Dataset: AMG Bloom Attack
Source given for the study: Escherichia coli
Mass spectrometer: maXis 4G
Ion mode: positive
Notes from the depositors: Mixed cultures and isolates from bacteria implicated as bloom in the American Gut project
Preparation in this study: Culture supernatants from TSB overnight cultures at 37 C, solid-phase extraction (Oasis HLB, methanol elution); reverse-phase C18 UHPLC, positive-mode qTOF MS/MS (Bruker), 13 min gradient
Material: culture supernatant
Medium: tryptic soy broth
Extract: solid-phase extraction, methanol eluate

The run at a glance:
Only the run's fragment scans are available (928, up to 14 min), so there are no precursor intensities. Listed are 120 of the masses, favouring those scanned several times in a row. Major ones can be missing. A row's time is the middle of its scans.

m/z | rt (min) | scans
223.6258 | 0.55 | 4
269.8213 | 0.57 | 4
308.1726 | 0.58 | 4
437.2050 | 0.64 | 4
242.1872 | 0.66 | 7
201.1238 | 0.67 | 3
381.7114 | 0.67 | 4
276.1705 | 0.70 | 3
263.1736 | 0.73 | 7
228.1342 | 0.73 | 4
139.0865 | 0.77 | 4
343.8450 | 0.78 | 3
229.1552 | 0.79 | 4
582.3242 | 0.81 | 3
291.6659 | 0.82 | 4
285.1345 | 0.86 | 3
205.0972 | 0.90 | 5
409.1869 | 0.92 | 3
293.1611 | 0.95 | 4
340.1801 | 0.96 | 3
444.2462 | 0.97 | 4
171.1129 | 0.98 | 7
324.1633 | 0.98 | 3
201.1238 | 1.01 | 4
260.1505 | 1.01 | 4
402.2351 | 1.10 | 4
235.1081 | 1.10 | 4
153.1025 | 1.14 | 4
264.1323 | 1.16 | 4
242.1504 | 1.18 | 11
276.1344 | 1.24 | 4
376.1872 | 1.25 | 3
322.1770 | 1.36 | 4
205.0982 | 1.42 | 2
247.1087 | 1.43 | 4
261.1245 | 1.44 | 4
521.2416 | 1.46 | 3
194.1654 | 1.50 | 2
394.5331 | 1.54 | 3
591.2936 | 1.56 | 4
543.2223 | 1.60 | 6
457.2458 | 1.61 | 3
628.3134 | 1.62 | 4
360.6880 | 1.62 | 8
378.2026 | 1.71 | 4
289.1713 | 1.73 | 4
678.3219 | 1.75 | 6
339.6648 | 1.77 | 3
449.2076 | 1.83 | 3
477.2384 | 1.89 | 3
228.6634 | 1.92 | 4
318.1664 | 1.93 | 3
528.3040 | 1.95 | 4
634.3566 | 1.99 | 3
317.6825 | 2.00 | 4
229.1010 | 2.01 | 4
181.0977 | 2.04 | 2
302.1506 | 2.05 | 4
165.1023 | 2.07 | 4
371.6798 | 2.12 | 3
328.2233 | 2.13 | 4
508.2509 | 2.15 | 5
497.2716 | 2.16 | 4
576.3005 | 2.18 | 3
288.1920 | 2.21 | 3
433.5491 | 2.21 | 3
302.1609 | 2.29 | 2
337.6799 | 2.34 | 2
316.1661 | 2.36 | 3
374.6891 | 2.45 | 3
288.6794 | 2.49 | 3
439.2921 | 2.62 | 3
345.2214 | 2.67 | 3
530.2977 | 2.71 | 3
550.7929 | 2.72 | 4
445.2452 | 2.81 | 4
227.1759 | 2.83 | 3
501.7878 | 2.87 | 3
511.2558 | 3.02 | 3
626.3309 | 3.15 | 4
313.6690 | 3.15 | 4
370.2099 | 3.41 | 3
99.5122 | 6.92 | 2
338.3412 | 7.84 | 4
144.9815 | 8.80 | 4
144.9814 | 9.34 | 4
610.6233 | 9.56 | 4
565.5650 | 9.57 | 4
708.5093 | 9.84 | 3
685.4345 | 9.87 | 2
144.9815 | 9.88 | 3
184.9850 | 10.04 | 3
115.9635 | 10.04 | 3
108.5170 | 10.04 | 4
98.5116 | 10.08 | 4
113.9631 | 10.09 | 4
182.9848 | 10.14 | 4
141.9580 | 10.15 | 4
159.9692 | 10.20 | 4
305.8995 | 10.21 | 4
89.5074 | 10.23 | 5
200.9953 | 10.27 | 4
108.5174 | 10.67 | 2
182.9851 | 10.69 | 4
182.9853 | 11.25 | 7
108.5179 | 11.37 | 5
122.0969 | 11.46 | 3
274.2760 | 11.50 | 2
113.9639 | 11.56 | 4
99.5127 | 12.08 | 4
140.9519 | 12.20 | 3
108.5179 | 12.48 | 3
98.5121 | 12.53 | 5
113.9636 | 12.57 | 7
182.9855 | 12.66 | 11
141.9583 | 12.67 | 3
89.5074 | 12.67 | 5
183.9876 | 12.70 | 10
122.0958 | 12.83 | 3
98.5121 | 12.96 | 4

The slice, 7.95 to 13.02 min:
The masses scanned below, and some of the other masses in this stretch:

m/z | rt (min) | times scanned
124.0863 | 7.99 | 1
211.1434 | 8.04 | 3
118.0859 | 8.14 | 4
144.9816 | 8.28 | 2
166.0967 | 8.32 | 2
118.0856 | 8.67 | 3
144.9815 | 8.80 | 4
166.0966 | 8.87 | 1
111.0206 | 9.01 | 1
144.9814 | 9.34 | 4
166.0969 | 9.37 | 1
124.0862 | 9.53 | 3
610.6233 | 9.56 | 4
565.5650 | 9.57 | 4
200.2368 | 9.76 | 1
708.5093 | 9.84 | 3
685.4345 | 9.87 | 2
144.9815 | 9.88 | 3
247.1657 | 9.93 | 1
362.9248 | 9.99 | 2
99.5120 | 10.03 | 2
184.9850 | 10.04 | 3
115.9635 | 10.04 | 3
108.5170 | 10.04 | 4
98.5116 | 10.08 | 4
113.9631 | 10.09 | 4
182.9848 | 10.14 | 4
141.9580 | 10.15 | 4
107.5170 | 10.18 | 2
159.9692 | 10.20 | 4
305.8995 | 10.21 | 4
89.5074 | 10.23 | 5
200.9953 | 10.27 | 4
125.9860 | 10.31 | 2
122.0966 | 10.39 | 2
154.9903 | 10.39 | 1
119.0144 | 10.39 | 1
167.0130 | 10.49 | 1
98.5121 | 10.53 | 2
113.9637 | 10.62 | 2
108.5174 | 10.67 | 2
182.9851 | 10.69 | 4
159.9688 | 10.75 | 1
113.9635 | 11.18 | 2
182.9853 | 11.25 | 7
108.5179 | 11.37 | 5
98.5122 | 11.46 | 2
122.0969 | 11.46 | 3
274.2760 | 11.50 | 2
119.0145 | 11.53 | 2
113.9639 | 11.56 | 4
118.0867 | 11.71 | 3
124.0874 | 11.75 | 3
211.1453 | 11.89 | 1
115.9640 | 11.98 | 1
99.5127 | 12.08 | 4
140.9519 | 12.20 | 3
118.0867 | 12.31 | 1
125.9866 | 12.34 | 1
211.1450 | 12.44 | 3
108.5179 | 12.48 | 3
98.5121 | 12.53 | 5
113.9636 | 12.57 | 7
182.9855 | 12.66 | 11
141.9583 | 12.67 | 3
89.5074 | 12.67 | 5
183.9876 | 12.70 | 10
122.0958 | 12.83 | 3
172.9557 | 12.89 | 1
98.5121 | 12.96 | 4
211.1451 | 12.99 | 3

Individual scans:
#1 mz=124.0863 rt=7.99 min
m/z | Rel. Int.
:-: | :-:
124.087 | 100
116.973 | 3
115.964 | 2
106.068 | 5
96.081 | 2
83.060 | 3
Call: Best ion formula, uncertain: C6H10N3+.

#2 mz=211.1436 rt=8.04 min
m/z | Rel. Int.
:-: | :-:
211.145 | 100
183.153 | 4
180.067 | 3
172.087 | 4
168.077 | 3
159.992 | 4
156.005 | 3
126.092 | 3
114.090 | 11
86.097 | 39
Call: [M+H]+ of C11H18N2O2; a weak lead is Cyclo(proline-leucine), CC(C)CC1NC(=O)C2CCCN2C1=O or something close to it.
Fragment ions:
  86.097 C5H12N+
  114.090 C6H12NO+ loss of C5H7NO
  126.092 C7H12NO+ loss of C4H7NO
  211.145 C11H19N2O2+ (precursor)

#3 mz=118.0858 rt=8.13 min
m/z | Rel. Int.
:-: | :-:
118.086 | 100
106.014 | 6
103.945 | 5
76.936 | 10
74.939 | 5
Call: Best ion formula, uncertain: C5H12NO2+.

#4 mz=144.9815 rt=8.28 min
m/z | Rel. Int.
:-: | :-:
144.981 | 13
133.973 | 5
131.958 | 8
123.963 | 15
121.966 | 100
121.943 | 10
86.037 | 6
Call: Best ion formula, uncertain: C5H2N2NaS+. A better scan would help confirm this. Some main peaks are unassigned, so the spectrum may be mixed.

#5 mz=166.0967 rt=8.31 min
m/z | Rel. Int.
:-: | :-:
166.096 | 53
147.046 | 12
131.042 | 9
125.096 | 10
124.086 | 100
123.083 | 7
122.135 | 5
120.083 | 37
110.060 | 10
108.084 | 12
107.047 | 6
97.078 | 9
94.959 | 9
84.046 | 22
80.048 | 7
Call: Ion C8H12N3O+, likely [M+H]+ of C8H11N3O; structure open. A better scan would help confirm this.
Possible structures for C8H11N3O [M+H]+ (probability):
  N-(2,5-dimethylpyrimidin-4-yl)acetamide, CC(=O)Nc1nc(C)ncc1C (in silico): 0.08
  CC(=O)Nc1cnc(C)nc1C (in silico): 0.04
  CC(=O)Nc1nc(C)cnc1C (in silico): 0.03
  none of these: 0.85
Fragment ions:
  80.048 C5H6N+ loss of C3H6N2O
  84.046 C4H6NO+ loss of C4H6N2
  110.060 C6H8NO+ loss of C2H4N2
  124.086 C6H10N3+ loss of C2H2O
  166.096 C8H12N3O+ (precursor)

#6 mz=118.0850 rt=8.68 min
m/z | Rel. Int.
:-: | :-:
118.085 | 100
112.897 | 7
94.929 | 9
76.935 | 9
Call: Best ion formula, uncertain: C5H12NO2+. A better scan would help confirm this.

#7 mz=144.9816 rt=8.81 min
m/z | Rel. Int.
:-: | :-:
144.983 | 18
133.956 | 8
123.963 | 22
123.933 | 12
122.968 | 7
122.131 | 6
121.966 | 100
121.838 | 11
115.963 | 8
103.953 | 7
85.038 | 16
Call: Reads as inorganic or metal-containing ion. A better scan would help confirm this.

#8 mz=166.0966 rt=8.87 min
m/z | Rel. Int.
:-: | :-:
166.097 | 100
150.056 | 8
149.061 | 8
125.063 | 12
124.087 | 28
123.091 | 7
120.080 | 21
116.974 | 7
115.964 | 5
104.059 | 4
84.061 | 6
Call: Ion formula C8H12N3O+; adduct and structure open. A better scan would help confirm this.

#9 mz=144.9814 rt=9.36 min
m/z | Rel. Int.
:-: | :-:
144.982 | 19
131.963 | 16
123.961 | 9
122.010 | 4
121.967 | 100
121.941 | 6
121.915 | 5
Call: Reads as inorganic or metal-containing ion.

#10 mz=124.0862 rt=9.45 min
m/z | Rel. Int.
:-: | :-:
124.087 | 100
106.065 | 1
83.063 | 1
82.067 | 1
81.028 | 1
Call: Best ion formula, uncertain: C6H10N3+.

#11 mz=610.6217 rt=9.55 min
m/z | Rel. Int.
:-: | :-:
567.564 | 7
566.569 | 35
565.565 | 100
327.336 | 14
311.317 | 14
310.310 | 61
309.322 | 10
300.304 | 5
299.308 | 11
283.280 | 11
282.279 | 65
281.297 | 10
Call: Best ion formula, uncertain: C38H80N3O2+. Another ion of the same compound would help confirm this.
Fragment ions:
  281.297 C18H37N2+
  282.279 C18H36NO+
  299.308 C18H39N2O+
  310.310 C20H40NO+
  327.336 C20H43N2O+
  565.565 C36H73N2O2+ loss of C2H7N

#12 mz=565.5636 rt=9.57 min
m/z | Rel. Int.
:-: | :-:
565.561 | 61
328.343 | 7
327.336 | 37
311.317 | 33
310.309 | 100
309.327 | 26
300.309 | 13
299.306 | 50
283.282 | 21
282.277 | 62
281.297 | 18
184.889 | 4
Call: [M+H]+ of C36H72N2O2; probably N-[2-(hexadecanoylamino)ethyl]octadecanamide, CCCCCCCCCCCCCCCCCC(=O)NCCNC(=O)CCCCCCCCCCCCCCC or a near isomer.
Fragment ions:
  281.297 C18H37N2+
  282.277 C18H36NO+
  299.306 C18H39N2O+
  309.327 C20H41N2+
  310.309 C20H40NO+
  327.336 C20H43N2O+
  565.561 C36H73N2O2+ (precursor)

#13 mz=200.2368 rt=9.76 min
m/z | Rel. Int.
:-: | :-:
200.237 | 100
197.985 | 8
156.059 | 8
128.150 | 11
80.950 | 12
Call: Best ion formula, uncertain: C13H30N+.

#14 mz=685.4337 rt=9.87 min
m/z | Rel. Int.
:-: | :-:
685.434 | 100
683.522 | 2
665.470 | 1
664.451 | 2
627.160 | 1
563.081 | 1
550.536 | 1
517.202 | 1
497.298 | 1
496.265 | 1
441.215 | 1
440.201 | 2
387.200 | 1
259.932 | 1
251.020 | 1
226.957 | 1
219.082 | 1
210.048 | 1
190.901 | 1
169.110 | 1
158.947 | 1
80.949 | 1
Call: Best ion formula, uncertain: C42H63NaO4P+. Another ion of the same compound would help confirm this.

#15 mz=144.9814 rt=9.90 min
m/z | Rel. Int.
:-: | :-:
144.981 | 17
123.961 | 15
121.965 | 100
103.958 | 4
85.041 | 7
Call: Reads as inorganic or metal-containing ion. A better scan would help confirm this.

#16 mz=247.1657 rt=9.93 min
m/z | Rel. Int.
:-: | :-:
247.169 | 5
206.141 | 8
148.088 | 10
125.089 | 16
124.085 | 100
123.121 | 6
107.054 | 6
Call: Ion formula C12H19N6+; adduct and structure open. A better scan would help confirm this.
Fragment ions:
  124.085 C6H10N3+
  148.088 C8H10N3+ loss of C4H9N3
  206.141 C10H16N5+ loss of C2H3N

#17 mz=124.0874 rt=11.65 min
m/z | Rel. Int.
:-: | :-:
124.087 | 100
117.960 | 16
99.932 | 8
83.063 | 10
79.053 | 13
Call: Best ion formula, uncertain: C6H10N3+.

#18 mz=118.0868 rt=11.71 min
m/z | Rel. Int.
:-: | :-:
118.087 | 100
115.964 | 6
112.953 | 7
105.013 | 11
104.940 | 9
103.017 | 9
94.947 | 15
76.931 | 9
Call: Best ion formula, uncertain: C5H12NO2+.

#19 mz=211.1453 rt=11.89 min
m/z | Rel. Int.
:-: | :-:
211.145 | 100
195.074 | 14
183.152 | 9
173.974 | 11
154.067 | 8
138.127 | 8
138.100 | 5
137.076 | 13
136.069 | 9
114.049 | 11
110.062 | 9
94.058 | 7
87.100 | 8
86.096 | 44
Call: Ion formula C11H19N2O2+; adduct and structure open. A better scan would help confirm this.

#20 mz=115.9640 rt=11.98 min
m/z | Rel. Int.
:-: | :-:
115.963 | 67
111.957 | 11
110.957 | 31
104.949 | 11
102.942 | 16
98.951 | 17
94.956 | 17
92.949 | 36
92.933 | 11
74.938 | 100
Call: Reads as inorganic or metal-containing ion.

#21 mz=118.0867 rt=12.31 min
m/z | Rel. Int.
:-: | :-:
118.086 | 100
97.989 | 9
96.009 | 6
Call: Best ion formula, uncertain: C5H12NO2+. A better scan would help confirm this.

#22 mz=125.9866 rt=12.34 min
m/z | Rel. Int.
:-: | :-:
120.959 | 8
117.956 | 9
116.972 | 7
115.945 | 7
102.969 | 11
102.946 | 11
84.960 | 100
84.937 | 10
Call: Reads as inorganic or metal-containing ion. A better scan would help confirm this.

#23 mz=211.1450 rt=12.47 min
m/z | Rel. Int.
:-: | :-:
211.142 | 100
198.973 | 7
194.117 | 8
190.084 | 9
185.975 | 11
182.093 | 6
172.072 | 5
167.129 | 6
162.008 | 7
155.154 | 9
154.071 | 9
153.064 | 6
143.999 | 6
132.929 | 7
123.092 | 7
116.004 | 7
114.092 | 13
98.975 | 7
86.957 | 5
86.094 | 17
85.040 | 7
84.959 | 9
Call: Best ion formula, uncertain: C11H19N2O2+.

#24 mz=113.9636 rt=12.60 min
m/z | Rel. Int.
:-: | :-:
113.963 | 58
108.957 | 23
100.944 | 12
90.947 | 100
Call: Reads as inorganic or metal-containing ion.

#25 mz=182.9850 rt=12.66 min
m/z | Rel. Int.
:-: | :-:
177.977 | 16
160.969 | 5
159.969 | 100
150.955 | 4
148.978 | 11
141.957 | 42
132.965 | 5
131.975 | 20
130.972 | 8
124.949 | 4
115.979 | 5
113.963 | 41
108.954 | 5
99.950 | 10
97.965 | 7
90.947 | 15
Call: Reads as inorganic or metal-containing ion.

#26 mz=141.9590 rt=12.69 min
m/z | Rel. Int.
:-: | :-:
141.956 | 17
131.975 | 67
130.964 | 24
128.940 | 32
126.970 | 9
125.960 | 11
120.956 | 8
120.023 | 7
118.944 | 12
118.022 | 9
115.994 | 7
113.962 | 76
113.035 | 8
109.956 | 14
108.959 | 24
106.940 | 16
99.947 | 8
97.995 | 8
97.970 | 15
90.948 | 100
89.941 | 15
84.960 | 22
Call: Reads as inorganic or metal-containing ion.

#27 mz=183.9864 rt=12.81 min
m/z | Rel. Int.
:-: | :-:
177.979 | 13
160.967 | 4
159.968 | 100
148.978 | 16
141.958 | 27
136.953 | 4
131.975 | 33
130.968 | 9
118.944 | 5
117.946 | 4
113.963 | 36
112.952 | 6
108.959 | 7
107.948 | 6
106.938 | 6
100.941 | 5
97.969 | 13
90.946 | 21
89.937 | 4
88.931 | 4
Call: Reads as inorganic or metal-containing ion.

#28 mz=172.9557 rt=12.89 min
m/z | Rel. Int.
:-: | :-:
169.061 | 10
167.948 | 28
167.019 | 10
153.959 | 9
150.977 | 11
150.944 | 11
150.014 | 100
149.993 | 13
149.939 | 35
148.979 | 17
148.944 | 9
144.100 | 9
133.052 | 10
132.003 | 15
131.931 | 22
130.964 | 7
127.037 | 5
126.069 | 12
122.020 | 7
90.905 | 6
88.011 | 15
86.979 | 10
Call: Reads as inorganic or metal-containing ion. A better scan would help confirm this.

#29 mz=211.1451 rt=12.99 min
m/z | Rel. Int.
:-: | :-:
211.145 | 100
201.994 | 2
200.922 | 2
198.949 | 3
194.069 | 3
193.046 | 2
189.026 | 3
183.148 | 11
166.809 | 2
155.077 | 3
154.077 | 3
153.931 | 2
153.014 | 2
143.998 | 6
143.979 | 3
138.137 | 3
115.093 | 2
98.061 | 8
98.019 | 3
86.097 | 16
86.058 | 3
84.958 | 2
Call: Best ion formula, uncertain: C11H19N2O2+.

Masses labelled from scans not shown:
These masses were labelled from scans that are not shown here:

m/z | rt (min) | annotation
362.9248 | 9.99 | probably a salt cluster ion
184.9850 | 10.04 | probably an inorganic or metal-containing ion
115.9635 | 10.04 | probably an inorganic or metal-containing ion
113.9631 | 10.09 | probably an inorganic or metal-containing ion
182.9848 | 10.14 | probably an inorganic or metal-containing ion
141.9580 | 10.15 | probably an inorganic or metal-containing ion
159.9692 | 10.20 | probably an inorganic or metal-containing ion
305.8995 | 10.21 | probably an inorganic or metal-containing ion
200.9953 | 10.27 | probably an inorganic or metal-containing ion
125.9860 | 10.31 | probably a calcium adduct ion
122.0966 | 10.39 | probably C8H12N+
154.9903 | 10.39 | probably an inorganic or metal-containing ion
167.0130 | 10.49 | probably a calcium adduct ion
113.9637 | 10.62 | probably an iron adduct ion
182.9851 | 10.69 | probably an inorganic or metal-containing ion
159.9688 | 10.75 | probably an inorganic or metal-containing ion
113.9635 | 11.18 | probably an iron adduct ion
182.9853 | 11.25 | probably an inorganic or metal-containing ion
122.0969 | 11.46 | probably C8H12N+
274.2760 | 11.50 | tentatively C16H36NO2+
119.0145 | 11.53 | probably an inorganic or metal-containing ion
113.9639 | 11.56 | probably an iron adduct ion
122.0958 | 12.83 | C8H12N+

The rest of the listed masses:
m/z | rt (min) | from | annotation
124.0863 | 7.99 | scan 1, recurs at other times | tentatively C6H10N3+ (perhaps background, or a peak's tail)
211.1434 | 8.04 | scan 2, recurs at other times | tentatively Cyclo(proline-leucine) or an isomer, C11H18N2O2 [M+H]+ (perhaps background, or a peak's tail)
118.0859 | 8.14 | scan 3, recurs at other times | tentatively C5H12NO2+ (perhaps background, or a peak's tail)
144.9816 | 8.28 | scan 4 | tentatively C5H2N2NaS+ (the spectrum may be mixed)
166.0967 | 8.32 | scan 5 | probably C8H11N3O [M+H]+
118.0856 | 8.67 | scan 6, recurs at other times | tentatively C5H12NO2+ (perhaps background, or a peak's tail)
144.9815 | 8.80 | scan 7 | probably an inorganic or metal-containing ion
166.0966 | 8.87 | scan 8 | probably C8H12N3O+
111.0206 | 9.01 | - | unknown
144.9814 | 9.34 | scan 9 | probably an inorganic or metal-containing ion
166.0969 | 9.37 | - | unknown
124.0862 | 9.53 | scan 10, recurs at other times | tentatively C6H10N3+ (perhaps background, or a peak's tail)
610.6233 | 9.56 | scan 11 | tentatively C38H80N3O2+
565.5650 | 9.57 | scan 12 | likely N-[2-(hexadecanoylamino)ethyl]octadecanamide or an isomer, C36H72N2O2 [M+H]+, usually a lab contaminant
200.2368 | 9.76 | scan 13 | tentatively C13H30N+
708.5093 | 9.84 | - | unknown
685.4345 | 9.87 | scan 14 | tentatively C42H63NaO4P+
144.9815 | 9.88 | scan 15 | probably an inorganic or metal-containing ion
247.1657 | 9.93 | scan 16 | probably C12H19N6+
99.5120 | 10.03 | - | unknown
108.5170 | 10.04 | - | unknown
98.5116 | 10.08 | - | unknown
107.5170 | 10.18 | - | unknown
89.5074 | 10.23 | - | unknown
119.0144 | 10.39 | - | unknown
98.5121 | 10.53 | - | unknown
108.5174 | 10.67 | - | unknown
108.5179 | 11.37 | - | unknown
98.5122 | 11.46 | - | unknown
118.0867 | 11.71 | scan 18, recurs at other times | tentatively C5H12NO2+ (perhaps background, or a peak's tail)
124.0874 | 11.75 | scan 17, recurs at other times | tentatively C6H10N3+ (perhaps background, or a peak's tail)
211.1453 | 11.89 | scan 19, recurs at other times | probably C11H19N2O2+ (perhaps background, or a peak's tail)
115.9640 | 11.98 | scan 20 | probably an inorganic or metal-containing ion
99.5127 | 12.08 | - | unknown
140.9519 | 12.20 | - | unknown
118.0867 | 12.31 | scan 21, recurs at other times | tentatively C5H12NO2+ (perhaps background, or a peak's tail)
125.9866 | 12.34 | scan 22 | probably an inorganic or metal-containing ion
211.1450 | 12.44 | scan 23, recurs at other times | tentatively C11H19N2O2+ (perhaps background, or a peak's tail)
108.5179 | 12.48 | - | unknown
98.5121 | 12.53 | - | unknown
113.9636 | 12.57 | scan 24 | probably an inorganic or metal-containing ion
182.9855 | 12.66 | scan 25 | probably an inorganic or metal-containing ion
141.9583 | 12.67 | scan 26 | probably an inorganic or metal-containing ion
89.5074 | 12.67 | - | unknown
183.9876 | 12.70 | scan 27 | probably an inorganic or metal-containing ion
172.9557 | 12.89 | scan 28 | probably an inorganic or metal-containing ion
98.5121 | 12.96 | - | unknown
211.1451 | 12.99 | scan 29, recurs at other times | tentatively C11H19N2O2+ (perhaps background, or a peak's tail)